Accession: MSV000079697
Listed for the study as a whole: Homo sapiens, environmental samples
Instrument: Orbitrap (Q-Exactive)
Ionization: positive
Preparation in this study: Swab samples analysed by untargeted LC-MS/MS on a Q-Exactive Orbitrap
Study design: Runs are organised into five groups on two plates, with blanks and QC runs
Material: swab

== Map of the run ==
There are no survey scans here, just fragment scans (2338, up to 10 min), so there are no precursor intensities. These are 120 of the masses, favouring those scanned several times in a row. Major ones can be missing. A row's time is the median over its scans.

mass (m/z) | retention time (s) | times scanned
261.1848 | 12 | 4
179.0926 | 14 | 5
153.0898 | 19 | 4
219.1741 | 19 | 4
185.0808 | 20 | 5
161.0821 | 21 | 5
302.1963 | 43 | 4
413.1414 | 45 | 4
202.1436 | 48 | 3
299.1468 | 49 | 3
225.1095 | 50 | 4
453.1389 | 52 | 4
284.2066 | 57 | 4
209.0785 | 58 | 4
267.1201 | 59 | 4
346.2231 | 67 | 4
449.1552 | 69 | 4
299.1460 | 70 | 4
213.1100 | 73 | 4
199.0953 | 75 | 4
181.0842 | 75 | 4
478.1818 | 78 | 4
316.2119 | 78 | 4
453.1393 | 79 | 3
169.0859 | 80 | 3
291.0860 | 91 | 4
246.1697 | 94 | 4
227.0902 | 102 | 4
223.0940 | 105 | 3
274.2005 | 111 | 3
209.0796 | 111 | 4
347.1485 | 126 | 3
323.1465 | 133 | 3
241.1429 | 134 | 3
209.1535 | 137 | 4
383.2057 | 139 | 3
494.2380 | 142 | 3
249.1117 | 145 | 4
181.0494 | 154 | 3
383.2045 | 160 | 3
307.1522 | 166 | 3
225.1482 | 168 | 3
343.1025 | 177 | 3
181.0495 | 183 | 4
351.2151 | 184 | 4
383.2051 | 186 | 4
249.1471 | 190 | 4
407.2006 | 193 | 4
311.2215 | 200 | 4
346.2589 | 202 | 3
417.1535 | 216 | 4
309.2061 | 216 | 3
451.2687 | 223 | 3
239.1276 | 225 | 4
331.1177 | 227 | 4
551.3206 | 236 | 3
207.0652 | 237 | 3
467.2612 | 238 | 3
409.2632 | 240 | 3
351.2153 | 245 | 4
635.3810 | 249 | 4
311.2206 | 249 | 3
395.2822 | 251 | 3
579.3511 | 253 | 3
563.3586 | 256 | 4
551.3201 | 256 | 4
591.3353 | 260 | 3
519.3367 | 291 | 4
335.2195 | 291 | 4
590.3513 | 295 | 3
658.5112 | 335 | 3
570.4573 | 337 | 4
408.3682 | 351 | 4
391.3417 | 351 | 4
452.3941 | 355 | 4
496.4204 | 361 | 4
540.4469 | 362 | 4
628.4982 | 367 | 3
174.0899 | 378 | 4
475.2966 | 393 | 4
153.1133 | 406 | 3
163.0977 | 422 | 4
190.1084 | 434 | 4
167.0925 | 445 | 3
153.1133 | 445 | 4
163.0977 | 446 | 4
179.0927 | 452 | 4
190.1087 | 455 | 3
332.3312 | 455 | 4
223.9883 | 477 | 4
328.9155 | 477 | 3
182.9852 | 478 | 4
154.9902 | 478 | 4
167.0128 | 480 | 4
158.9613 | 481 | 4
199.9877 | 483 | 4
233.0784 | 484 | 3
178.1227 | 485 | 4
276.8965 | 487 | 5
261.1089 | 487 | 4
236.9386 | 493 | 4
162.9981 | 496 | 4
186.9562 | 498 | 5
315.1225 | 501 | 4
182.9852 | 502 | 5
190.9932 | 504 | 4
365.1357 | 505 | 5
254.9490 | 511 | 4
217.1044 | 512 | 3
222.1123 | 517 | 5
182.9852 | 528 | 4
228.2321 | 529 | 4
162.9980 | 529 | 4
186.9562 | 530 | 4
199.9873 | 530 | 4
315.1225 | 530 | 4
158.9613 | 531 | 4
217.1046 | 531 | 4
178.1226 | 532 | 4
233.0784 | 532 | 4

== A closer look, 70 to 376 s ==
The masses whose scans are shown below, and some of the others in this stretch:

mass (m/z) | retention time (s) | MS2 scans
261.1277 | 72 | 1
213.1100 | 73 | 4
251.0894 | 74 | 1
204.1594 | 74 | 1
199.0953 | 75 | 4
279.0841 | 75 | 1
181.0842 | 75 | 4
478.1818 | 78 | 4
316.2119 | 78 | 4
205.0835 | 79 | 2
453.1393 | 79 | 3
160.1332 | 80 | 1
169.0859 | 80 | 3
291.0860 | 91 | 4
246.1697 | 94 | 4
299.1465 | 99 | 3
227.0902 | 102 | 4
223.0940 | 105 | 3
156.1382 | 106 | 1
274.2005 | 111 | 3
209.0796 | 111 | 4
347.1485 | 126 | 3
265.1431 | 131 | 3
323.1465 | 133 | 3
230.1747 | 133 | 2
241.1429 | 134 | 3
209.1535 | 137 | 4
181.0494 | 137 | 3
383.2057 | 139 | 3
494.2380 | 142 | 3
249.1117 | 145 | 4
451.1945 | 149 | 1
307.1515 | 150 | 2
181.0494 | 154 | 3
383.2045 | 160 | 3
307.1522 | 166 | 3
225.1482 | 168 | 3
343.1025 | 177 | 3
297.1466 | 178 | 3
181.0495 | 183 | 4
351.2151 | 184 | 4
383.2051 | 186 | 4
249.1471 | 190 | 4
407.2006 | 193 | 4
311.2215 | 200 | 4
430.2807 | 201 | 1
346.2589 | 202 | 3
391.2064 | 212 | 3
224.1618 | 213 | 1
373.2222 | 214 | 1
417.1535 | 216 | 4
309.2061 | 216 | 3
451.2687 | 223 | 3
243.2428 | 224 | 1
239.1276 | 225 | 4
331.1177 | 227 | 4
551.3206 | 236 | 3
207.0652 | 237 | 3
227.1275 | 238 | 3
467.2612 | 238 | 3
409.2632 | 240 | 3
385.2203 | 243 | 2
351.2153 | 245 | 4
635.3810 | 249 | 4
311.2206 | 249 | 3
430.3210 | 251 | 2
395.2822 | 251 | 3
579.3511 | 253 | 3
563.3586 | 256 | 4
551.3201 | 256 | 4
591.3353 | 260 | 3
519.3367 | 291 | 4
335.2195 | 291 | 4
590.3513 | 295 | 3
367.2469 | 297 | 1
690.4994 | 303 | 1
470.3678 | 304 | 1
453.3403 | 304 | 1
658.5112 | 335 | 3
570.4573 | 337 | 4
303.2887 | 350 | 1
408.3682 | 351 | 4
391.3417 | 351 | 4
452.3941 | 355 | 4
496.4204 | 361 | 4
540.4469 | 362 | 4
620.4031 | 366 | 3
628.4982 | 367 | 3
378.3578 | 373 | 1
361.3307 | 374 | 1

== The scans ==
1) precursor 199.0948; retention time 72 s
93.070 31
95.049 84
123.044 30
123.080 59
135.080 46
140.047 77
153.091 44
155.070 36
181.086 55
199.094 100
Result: Losses from the precursor: H2O to 181.086. By mass alone: 155.070 C8H11O3+, 123.044 C7H7O2+. Formula: undetermined. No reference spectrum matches.

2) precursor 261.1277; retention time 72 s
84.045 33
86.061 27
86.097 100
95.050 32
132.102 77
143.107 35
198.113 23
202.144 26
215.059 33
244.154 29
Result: By mass alone: 143.107 C8H15O2+, 132.102 C6H14NO2+, 95.050 C6H7O+, 86.097 C5H12N+, 86.061 C4H8NO+, 84.045 C4H6NO+. Often a marker: 86.097 (leucine or isoleucine immonium), 84.045 (glutamate or glutamine fragment); isomers are possible. Formula: undetermined. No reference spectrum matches.

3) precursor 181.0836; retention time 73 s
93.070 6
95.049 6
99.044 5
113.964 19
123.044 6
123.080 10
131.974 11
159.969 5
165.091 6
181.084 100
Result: Tentative composition C8H14NaO3+. This spectrum alone may not be enough to confirm it.

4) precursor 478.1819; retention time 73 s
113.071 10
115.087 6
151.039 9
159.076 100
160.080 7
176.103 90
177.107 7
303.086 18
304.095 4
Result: By mass alone: 159.076 C6H11N2O3+, 115.087 C5H11N2O+, 113.071 C5H9N2O+. Formula: undetermined. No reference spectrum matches.

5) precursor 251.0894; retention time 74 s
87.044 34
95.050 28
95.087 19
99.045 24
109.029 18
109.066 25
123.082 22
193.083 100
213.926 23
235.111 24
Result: Tentative composition C11H16NaO5+. Another ion of the same compound would help confirm this.

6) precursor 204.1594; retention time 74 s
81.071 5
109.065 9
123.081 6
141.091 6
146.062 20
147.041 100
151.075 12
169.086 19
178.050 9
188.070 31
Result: Tentative composition C10H22NO3+. A better scan would help confirm this. Some main peaks are unassigned, so the spectrum may be mixed.

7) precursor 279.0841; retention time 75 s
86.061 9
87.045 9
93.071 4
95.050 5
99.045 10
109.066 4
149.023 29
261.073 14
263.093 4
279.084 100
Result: Tentative composition C12H16NaO6+.

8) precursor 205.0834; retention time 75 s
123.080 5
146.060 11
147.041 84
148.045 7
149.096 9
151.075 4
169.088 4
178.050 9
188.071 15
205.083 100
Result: Likely formula C10H14O3 ([M+Na]+, ion C10H14NaO3+). A better scan would help confirm this. Confidence 0.76.
Assigned peaks:
  205.083: C10H14NaO3+ (precursor)
  151.075: C9H11O2+
  147.041: C7H8NaO2+

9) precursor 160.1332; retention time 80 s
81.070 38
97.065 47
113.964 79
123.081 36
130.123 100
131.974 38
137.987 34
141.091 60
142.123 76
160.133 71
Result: Ion formula C8H18NO2+; adduct and structure open. Confidence 0.99.
Assigned peaks:
  160.133: C8H18NO2+ (precursor)
  142.123: C8H16NO+
  130.123: C7H16NO+
  97.065: C6H9O+
  81.070: C6H9+

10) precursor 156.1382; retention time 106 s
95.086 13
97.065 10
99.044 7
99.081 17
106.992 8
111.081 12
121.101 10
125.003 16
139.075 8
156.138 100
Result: Ion formula C9H18NO+; adduct and structure open. Confidence 0.94.
Assigned peaks:
  156.138: C9H18NO+ (precursor)
  121.101: C9H13+
  111.081: C7H11O+
  99.081: C6H11O+
  97.065: C6H9O+
  95.086: C7H11+

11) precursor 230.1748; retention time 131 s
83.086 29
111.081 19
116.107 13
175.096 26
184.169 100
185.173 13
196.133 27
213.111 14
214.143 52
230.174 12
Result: Likely formula C12H23NO3 ([M+H]+, ion C12H24NO3+). Confidence 0.91.
Assigned peaks:
  230.174: C12H24NO3+ (precursor)
  214.143: C11H20NO3+
  196.133: C11H18NO2+
  184.169: C11H22NO+
  116.107: C6H14NO+
  111.081: C7H11O+
  83.086: C6H11+

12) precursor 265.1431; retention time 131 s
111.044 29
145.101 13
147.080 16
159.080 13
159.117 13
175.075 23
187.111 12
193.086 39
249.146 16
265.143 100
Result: Ion formula C15H21O4+; adduct and structure open. Confidence 1.00.
Assigned peaks:
  265.143: C15H21O4+ (precursor)
  193.086: C11H13O3+
  187.111: C13H15O+
  175.075: C11H11O2+
  159.117: C12H15+
  159.080: C11H11O+
  147.080: C10H11O+
  145.101: C11H13+
  111.044: C6H7O2+

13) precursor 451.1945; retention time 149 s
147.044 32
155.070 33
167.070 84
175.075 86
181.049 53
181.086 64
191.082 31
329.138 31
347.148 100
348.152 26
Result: Likely formula C23H30O9 ([M+H]+, ion C23H31O9+). Confidence 0.93.
Assigned peaks:
  347.148: C19H23O6+
  329.138: C19H21O5+
  181.086: C10H13O3+
  181.049: C9H9O4+
  175.075: C11H11O2+
  167.070: C9H11O3+
  155.070: C8H11O3+
  147.044: C9H7O2+

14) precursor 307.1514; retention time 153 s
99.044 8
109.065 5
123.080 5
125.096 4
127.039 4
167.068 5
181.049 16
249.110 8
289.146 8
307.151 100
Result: Likely formula C15H24O5 ([M+Na]+, ion C15H24NaO5+). Confidence 0.94.
Assigned peaks:
  307.151: C15H24NaO5+ (precursor)
  249.110: C12H18NaO4+
  181.049: C9H9O4+
  167.068: C7H12NaO3+
  127.039: C6H7O3+
  109.065: C7H9O+
  99.044: C5H7O2+

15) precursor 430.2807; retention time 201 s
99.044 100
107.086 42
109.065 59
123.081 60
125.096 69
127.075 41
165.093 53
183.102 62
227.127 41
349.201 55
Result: Ion formula C22H40NO7+; adduct and structure open. Confidence 0.98.
Assigned peaks:
  349.201: C20H29O5+
  227.127: C12H19O4+
  183.102: C10H15O3+
  127.075: C7H11O2+
  109.065: C7H9O+
  107.086: C8H11+
  99.044: C5H7O2+

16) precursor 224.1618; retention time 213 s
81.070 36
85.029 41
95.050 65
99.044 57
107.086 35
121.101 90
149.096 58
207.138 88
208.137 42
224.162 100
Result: Ion formula C11H23NNaO2+; adduct and structure open. Another ion of the same compound would help confirm this. Confidence 0.98.
Assigned peaks:
  224.162: C11H23NNaO2+ (precursor)
  121.101: C9H13+
  107.086: C8H11+
  99.044: C5H7O2+
  95.050: C6H7O+
  85.029: C4H5O2+
  81.070: C6H9+

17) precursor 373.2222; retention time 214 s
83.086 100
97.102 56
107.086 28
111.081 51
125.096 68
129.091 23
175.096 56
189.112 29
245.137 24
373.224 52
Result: Tentative composition C19H33O7+. Confidence 0.88.
Assigned peaks:
  373.224: C19H33O7+ (precursor)
  245.137: C12H21O5+
  189.112: C9H17O4+
  175.096: C8H15O4+
  129.091: C7H13O2+
  111.081: C7H11O+
  107.086: C8H11+
  97.102: C7H13+
  83.086: C6H11+

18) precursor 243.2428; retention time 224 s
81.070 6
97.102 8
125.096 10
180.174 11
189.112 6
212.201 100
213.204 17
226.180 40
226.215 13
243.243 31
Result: Likely formula C14H30N2O ([M+H]+, ion C14H31N2O+). Confidence 0.98.
Assigned peaks:
  243.243: C14H31N2O+ (precursor)
  212.201: C13H26NO+
  180.174: C12H22N+
  97.102: C7H13+
  81.070: C6H9+

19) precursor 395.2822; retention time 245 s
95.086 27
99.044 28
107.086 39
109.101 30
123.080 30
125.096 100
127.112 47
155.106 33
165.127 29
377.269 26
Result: By mass alone: 165.127 C11H17O+, 155.106 C9H15O2+, 127.112 C8H15O+, 109.101 C8H13+, 107.086 C8H11+, 99.044 C5H7O2+, 95.086 C7H11+. Formula candidates: C20H43O5S+, score 0.18; C22H40N2O2P+, score 0.08. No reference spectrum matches.

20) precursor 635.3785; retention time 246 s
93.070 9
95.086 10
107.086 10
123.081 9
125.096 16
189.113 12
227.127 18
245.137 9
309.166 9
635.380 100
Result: Tentative composition C35H55O10+. A better scan would help confirm this. Confidence 0.81.
Assigned peaks:
  635.380: C35H55O10+ (precursor)
  227.127: C12H19O4+
  107.086: C8H11+
  95.086: C7H11+
  93.070: C7H9+

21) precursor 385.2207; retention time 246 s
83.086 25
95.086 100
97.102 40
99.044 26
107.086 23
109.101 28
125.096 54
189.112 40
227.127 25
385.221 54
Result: Tentative composition C20H33O7+. Another ion of the same compound would help confirm this. Confidence 0.69.
Assigned peaks:
  385.221: C20H33O7+ (precursor)
  227.127: C12H19O4+
  189.112: C9H17O4+
  109.101: C8H13+
  107.086: C8H11+
  99.044: C5H7O2+
  97.102: C7H13+
  95.086: C7H11+
  83.086: C6H11+

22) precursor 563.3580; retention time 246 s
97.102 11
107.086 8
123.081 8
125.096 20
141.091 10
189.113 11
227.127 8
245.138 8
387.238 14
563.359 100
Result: Formula candidates: C32H51O8+, score 0.83. If C32H51O8+: peaks explained: 387.238 C20H35O7+, 245.138 C12H21O5+, 227.127 C12H19O4+, 141.091 C8H13O2+, 107.086 C8H11+, 97.102 C7H13+. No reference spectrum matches.

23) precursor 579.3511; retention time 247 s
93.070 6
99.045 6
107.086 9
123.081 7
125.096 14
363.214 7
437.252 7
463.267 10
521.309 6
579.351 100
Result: Tentative composition C32H51O9+. A better scan would help confirm this. Confidence 0.82.
Assigned peaks:
  579.351: C32H51O9+ (precursor)
  521.309: C29H45O8+
  463.267: C26H39O7+
  437.252: C24H37O7+
  107.086: C8H11+
  99.045: C5H7O2+
  93.070: C7H9+

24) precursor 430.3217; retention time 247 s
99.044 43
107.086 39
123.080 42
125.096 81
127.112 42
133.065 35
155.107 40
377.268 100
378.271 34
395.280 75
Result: By mass alone: 155.107 C9H15O2+, 127.112 C8H15O+, 107.086 C8H11+, 99.044 C5H7O2+. Formula: undetermined. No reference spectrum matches.

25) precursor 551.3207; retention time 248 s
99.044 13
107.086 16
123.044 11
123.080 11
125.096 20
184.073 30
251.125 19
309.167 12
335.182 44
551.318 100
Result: By mass alone: 107.086 C8H11+, 99.044 C5H7O2+. Formula: undetermined. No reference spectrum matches.

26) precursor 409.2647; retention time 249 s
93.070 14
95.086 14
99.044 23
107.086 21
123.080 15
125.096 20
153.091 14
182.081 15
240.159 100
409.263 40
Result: By mass alone: 107.086 C8H11+, 99.044 C5H7O2+, 95.086 C7H11+, 93.070 C7H9+. Formula: undetermined. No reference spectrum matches.

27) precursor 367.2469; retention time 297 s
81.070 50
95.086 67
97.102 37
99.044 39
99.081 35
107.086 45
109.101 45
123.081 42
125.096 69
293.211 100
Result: Tentative composition C21H35O5+. Confidence 0.85.
Assigned peaks:
  293.211: C18H29O3+
  109.101: C8H13+
  107.086: C8H11+
  99.081: C6H11O+
  99.044: C5H7O2+
  97.102: C7H13+
  95.086: C7H11+
  81.070: C6H9+

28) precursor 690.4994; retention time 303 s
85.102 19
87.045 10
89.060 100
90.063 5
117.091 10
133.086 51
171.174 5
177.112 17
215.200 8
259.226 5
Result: Likely formula C33H68O13 ([M+NH4]+, ion C33H72NO13+). Confidence 0.96.
Assigned peaks:
  259.226: C15H31O3+
  215.200: C13H27O2+
  177.112: C8H17O4+
  171.174: C11H23O+
  133.086: C6H13O3+
  117.091: C6H13O2+
  89.060: C4H9O2+
  87.045: C4H7O2+
  85.102: C6H13+
Possible structures for C33H68O13 [M+NH4]+ (probability):
  CCCCCCCCCOCCOCCOCCOCCOCCOCCOCCOCCOCCOCCOCCOCCO (49%)
  not listed (51%)

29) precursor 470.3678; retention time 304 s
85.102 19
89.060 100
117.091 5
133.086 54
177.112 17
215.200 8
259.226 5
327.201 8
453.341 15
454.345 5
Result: Tentatively CCCCCCCCCOCCOCCOCCOCCOCCOCCOCCO (C23H48O8, [M+NH4]+). Confidence 0.62. Likely class: Organooxygen compounds.
Assigned peaks:
  453.341: C23H49O8+
  327.201: C14H31O8+
  215.200: C13H27O2+
  177.112: C8H17O4+
  133.086: C6H13O3+
  117.091: C6H13O2+
  89.060: C4H9O2+
  85.102: C6H13+
Possible structures for C23H48O8 [M+NH4]+ (probability):
  CCCCCCCCCOCCOCCOCCOCCOCCOCCOCCO (62%)
  not listed (38%)

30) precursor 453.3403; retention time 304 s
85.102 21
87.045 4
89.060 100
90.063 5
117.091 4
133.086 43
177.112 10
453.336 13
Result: Elutes with scan 29, and the two masses fit one molecule, C23H48O8, as [M+NH4]+ there and [M+H]+ here. The ion is then C23H49O8+.
Assigned peaks:
  177.112: C8H17O4+
  133.086: C6H13O3+
  117.091: C6H13O2+
  89.060: C4H9O2+
  87.045: C4H7O2+
  85.102: C6H13+

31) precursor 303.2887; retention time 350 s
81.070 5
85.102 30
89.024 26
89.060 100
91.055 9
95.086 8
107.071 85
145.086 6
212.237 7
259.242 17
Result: Likely formula C18H38O3 ([M+H]+, ion C18H39O3+). Confidence 0.92.
Assigned peaks:
  107.071: C4H11O3+
  95.086: C7H11+
  85.102: C6H13+
  81.070: C6H9+
Possible structures for C18H38O3 [M+H]+ (probability):
  2-(2-tetradecoxyethoxy)ethanol, CCCCCCCCCCCCCCOCCOCCO (52%)
  not listed (48%)

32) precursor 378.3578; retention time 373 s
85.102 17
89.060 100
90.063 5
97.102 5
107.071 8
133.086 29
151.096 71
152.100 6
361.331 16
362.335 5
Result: Tentatively 2-[2-(2-pentadecoxyethoxy)ethoxy]ethanol, CCCCCCCCCCCCCCCOCCOCCOCCO or a related isomer (C21H44O4, [M+NH4]+). Confidence 0.65.
Assigned peaks:
  361.331: C21H45O4+
  151.096: C6H15O4+
  107.071: C4H11O3+
  97.102: C7H13+
  85.102: C6H13+

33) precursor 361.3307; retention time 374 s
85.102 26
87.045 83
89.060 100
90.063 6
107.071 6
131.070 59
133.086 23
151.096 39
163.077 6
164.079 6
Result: Comes out with scan 32, and together they fit one molecule, C21H44O4, as [M+NH4]+ there and [M+H]+ here. The ion is then C21H45O4+.
Assigned peaks:
  151.096: C6H15O4+
  131.070: C6H11O3+
  107.071: C4H11O3+
  87.045: C4H7O2+
  85.102: C6H13+

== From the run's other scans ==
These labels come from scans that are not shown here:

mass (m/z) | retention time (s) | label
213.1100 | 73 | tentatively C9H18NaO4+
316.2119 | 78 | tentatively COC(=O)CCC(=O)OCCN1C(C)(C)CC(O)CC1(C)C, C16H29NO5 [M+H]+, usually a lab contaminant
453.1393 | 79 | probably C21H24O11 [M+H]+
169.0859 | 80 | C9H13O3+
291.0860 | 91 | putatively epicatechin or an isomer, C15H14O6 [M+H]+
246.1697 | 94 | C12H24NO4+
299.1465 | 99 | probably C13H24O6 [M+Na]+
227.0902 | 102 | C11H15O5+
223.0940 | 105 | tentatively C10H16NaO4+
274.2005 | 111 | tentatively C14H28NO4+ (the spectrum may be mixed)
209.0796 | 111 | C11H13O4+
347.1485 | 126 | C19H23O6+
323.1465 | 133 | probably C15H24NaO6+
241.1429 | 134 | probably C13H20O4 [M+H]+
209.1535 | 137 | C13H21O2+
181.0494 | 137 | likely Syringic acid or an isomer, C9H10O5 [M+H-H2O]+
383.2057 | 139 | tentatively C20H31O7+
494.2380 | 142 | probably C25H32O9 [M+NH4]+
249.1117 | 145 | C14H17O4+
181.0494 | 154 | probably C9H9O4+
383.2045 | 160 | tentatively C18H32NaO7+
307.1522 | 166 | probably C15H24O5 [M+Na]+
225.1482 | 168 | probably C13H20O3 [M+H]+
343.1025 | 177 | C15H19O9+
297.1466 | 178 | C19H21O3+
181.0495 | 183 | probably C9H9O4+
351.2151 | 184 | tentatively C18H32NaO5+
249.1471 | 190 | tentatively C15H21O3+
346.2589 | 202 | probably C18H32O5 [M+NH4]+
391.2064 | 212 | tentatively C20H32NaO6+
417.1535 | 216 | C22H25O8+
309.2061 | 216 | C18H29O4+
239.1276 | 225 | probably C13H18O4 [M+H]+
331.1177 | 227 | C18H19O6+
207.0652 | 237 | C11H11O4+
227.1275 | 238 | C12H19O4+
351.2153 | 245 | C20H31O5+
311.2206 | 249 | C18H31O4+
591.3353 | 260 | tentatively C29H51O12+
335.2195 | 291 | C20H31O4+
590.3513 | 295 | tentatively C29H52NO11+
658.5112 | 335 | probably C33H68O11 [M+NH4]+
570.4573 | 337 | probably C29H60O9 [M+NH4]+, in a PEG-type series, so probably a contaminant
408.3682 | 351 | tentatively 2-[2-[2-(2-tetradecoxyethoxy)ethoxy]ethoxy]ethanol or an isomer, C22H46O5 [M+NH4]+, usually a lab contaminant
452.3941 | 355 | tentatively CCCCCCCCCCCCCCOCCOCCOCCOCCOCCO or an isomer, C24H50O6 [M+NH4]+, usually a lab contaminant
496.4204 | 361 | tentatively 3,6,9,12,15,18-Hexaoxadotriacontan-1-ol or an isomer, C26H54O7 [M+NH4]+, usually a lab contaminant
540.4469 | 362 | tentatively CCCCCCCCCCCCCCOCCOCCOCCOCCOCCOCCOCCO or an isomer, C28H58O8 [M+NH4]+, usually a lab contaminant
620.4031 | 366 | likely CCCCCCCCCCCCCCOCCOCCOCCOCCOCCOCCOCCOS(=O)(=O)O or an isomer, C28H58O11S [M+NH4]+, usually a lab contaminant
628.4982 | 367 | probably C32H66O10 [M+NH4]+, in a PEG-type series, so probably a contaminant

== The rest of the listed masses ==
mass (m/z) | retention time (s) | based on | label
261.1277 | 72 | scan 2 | unknown
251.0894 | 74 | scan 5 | tentatively C11H16NaO5+
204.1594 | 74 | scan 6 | tentatively C10H22NO3+ (the spectrum may be mixed)
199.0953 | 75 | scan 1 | unknown
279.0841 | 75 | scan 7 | tentatively C12H16NaO6+
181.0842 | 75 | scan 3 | tentatively C8H14NaO3+
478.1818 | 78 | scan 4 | unknown
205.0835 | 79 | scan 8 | probably C10H14O3 [M+Na]+
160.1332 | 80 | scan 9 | C8H18NO2+
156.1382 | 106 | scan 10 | C9H18NO+
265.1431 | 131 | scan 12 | C15H21O4+
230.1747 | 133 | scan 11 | probably C12H23NO3 [M+H]+
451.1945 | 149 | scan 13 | probably C23H30O9 [M+H]+
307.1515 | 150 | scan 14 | probably C15H24O5 [M+Na]+
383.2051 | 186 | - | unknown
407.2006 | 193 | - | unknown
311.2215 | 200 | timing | probably [M+H-H2O]+ of the molecule that gives 346.2589 (C18H32O5)
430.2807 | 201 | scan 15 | C22H40NO7+
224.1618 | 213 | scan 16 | probably C11H23NNaO2+
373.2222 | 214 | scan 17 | tentatively C19H33O7+
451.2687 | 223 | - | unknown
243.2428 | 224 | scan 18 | probably C14H30N2O [M+H]+
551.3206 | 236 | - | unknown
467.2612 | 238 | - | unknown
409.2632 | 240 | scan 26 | unknown
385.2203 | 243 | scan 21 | tentatively C20H33O7+
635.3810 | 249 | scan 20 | tentatively C35H55O10+
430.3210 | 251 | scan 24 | unknown
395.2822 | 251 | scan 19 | unknown
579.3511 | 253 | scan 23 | tentatively C32H51O9+
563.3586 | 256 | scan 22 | unknown
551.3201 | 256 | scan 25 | unknown
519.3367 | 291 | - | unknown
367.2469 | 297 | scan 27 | tentatively C21H35O5+
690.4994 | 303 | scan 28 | probably C33H68O13 [M+NH4]+, in a PEG-type series, so probably a contaminant
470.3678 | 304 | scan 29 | tentatively CCCCCCCCCOCCOCCOCCOCCOCCOCCOCCO, C23H48O8 [M+NH4]+, usually a lab contaminant
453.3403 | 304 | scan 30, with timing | probably [M+H]+ of the molecule that gives 470.3678 (tentatively CCCCCCCCCOCCOCCOCCOCCOCCOCCOCCO), usually a lab contaminant
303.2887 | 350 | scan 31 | probably C18H38O3 [M+H]+, in a PEG-type series, so probably a contaminant
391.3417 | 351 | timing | probably [M+H]+ of the molecule that gives 408.3682 (C22H46O5), usually a lab contaminant
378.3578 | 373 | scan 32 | tentatively 2-[2-(2-pentadecoxyethoxy)ethoxy]ethanol or an isomer, C21H44O4 [M+NH4]+, usually a lab contaminant
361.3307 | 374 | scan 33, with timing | probably [M+H]+ of the molecule that gives 378.3578 (tentatively 2-[2-(2-pentadecoxyethoxy)ethoxy]ethanol or an isomer), usually a lab contaminant

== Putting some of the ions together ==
- At 202 s, 2 masses probably come from one molecule, C18H32O5: 346.2589 [M+NH4]+ and 311.2215 [M+H-H2O]+.
- At 304 s, 2 masses probably come from one molecule, tentatively CCCCCCCCCOCCOCCOCCOCCOCCOCCOCCO (C23H48O8), usually a lab contaminant: 470.3678 [M+NH4]+ and 453.3403 [M+H]+.
- At 351 s, 2 masses probably come from one molecule, tentatively 2-[2-[2-(2-tetradecoxyethoxy)ethoxy]ethoxy]ethanol or an isomer (C22H46O5), usually a lab contaminant: 408.3682 [M+NH4]+ and 391.3417 [M+H]+.
- At 373 s, 2 masses probably come from one molecule, tentatively 2-[2-(2-pentadecoxyethoxy)ethoxy]ethanol or an isomer (C21H44O4), usually a lab contaminant: 378.3578 [M+NH4]+ and 361.3307 [M+H]+.